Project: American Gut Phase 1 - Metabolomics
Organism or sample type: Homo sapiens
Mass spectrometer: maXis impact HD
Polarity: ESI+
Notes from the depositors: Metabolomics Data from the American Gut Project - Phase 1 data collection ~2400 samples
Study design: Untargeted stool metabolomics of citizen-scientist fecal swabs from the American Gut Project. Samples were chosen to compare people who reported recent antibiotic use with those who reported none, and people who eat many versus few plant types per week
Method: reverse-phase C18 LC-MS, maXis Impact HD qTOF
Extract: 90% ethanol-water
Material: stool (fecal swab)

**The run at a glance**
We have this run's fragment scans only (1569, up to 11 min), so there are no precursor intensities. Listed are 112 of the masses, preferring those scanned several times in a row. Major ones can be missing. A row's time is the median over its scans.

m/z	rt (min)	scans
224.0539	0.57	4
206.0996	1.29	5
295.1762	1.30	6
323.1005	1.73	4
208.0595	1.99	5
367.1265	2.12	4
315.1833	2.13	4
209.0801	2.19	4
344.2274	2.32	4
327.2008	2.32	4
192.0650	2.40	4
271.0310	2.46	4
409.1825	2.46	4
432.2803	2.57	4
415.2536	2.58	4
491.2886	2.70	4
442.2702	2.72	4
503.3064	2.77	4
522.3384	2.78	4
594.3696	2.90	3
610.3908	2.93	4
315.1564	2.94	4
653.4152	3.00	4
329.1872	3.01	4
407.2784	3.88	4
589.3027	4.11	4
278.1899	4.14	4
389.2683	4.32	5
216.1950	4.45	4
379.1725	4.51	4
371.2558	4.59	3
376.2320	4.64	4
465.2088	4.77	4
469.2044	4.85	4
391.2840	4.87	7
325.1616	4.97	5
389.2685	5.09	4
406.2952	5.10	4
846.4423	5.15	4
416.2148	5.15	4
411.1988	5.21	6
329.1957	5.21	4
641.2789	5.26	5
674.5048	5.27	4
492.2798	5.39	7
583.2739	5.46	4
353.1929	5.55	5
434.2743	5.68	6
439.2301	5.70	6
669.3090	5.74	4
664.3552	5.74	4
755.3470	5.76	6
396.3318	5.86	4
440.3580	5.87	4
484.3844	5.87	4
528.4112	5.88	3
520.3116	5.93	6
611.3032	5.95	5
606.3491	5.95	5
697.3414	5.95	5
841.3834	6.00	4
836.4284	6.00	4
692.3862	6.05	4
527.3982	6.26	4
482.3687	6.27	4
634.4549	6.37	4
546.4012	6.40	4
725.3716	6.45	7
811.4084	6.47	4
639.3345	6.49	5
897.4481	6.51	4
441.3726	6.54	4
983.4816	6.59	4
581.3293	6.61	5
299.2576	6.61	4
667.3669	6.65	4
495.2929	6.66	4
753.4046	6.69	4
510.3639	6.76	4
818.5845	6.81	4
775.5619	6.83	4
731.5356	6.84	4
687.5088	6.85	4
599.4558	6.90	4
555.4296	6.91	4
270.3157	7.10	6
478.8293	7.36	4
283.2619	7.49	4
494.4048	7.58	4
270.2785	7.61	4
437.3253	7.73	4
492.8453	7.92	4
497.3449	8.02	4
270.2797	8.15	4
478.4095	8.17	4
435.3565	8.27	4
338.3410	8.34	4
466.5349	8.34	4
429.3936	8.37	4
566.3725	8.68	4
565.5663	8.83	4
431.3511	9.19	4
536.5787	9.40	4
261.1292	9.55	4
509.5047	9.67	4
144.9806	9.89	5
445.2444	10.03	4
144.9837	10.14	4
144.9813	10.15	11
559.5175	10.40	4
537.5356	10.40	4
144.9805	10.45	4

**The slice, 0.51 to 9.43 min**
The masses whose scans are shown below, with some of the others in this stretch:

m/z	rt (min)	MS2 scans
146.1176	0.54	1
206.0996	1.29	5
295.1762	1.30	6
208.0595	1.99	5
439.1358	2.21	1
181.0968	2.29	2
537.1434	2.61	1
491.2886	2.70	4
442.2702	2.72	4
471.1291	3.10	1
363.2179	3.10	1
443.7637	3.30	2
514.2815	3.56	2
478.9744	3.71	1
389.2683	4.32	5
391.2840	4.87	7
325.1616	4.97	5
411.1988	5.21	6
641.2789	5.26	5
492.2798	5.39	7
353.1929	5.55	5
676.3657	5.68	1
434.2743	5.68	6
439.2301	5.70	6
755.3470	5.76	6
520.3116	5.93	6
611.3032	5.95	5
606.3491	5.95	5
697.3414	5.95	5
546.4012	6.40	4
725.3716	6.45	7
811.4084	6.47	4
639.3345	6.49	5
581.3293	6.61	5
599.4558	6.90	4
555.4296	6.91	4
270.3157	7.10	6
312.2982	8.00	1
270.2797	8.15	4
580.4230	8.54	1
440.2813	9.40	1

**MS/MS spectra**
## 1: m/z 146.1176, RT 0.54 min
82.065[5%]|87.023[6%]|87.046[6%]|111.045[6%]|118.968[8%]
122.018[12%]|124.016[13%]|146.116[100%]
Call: The ion is C7H16NO2+.

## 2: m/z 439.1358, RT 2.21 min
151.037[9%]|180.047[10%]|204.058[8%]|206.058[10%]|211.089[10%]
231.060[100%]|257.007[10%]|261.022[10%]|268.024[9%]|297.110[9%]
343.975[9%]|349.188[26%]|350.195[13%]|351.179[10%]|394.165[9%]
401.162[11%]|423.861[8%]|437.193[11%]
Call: Tentative composition C22H24NaO8+. Much of the strong signal is not assigned to this ion.

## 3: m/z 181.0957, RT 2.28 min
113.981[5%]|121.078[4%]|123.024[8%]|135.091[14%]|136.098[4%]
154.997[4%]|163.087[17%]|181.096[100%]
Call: Losses from the precursor: CH2O2 to 135.091. By mass alone: 136.098 C5H14NO3+, 135.091 C8H11N2+. No confident formula. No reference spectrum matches.

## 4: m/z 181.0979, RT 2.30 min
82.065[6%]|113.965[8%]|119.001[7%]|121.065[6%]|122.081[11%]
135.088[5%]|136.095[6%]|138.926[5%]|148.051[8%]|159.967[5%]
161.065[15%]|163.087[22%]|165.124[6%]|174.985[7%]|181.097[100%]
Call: Tentative composition C9H13N2O2+. The call may need more than this one scan.

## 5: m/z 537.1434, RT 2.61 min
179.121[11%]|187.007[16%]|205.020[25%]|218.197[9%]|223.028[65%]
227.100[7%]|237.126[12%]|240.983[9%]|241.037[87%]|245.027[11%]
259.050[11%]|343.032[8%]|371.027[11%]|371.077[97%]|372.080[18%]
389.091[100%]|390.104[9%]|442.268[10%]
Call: No confident formula. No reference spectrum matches.

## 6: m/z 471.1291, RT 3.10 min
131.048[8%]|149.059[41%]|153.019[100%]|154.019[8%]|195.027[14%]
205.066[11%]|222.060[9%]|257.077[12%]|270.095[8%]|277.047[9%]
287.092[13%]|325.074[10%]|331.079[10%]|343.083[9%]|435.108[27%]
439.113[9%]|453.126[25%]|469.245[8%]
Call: Losses from the precursor: 2 H2O to 435.108. No confident formula. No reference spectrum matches.

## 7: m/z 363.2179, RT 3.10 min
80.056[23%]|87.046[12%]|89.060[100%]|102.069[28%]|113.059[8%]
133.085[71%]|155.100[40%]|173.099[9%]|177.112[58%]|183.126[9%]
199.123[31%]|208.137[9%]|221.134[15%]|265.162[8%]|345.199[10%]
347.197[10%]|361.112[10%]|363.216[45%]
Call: Tentative composition C21H31O5+.
Fragment ions:
m/z 113.059 C6H9O2+
m/z 363.216 precursor

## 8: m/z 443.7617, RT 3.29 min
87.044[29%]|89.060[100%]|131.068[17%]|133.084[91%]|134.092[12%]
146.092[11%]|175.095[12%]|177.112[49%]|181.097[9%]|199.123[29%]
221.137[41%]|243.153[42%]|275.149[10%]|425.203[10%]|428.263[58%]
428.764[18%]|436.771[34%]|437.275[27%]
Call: By mass alone: 146.092 C5H12N3O2+, 89.060 C4H9O2+, 87.044 C4H7O2+. Possible markers: 89.060 (polyethylene glycol unit). No confident formula. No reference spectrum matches.

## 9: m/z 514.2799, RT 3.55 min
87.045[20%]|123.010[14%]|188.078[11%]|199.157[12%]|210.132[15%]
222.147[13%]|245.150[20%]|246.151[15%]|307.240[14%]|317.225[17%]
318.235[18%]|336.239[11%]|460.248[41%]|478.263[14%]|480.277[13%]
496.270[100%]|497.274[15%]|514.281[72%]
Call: Tentative composition C29H40NO7+.
Fragment ions:
m/z 87.045 C4H7O2+
m/z 210.132 C8H20NO5+
m/z 307.240 C23H31+
m/z 317.225 C24H29+
m/z 318.235 C24H30+•
m/z 460.248 C29H34NO4+ (3 H2O lost)
m/z 496.270 C29H38NO6+ (H2O lost)
m/z 514.281 precursor

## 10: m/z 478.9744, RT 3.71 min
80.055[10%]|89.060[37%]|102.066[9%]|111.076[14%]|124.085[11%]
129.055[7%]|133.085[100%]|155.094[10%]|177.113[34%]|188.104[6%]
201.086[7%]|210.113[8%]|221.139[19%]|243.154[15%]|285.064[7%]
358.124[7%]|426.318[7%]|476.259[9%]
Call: By mass alone: 102.066 C3H8N3O+, 89.060 C4H9O2+. Possible markers: 89.060 (polyethylene glycol unit). No confident formula. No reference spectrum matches.

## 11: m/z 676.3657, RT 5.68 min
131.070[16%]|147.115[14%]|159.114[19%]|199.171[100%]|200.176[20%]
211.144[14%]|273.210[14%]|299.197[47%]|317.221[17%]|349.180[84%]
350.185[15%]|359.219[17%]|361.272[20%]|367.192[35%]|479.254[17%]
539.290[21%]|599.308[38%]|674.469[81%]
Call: No confident formula. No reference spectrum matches.

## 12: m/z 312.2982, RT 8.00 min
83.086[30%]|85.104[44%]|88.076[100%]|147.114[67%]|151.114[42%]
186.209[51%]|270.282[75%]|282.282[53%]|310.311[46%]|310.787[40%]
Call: Tentative composition C20H39O2+. The selected precursor is its M+1 isotope peak.

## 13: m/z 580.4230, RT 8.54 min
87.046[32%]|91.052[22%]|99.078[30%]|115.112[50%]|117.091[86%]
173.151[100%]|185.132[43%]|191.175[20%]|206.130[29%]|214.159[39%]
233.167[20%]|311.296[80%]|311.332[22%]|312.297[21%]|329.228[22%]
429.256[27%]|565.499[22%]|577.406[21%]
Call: By mass alone: 117.091 C6H13O2+, 115.112 C7H15O+. No confident formula. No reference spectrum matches.

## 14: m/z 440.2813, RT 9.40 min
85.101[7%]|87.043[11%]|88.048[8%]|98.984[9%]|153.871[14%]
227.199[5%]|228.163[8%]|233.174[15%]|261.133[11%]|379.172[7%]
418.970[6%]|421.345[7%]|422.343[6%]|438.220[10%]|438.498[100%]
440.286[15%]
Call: By mass alone: 87.043 C4H7O2+, 85.101 C6H13+. No confident formula. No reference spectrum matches.

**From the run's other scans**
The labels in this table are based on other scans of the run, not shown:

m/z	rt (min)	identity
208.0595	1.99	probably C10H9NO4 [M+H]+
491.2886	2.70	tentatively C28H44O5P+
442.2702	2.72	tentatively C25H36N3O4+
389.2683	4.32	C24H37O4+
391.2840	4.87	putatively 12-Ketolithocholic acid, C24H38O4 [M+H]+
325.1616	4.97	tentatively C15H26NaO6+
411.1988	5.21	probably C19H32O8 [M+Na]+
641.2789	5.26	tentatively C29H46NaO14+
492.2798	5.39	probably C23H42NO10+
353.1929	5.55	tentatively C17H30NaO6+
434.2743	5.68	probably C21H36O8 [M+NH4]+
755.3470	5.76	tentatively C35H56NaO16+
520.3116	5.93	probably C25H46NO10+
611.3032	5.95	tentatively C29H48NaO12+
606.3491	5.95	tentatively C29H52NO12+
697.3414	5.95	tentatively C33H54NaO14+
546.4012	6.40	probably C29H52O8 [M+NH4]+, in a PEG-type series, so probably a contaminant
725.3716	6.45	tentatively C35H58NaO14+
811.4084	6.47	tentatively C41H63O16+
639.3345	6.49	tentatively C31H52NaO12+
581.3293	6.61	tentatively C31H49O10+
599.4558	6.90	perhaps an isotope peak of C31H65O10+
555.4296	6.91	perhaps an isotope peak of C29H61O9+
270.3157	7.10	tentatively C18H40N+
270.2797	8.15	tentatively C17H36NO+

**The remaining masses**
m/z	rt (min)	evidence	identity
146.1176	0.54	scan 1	probably C7H16NO2+
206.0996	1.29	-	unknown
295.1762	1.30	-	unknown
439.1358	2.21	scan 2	tentatively C22H24NaO8+ (the spectrum may be mixed)
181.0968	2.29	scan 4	tentatively C9H13N2O2+
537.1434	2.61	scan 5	unknown
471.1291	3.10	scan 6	unknown
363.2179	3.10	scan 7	tentatively C21H31O5+
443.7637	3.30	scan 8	unknown
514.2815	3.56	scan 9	tentatively C29H40NO7+
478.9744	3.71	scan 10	unknown
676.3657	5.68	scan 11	unknown
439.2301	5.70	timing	probably [M+Na]+ of the molecule that gives 434.2743 (C21H36O8)
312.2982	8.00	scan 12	perhaps an isotope peak of C20H39O2+
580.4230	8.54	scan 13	unknown
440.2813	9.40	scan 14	unknown

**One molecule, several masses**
- At 5.68 min, 2 masses probably come from one molecule, C21H36O8: 434.2743 [M+NH4]+ and 439.2301 [M+Na]+.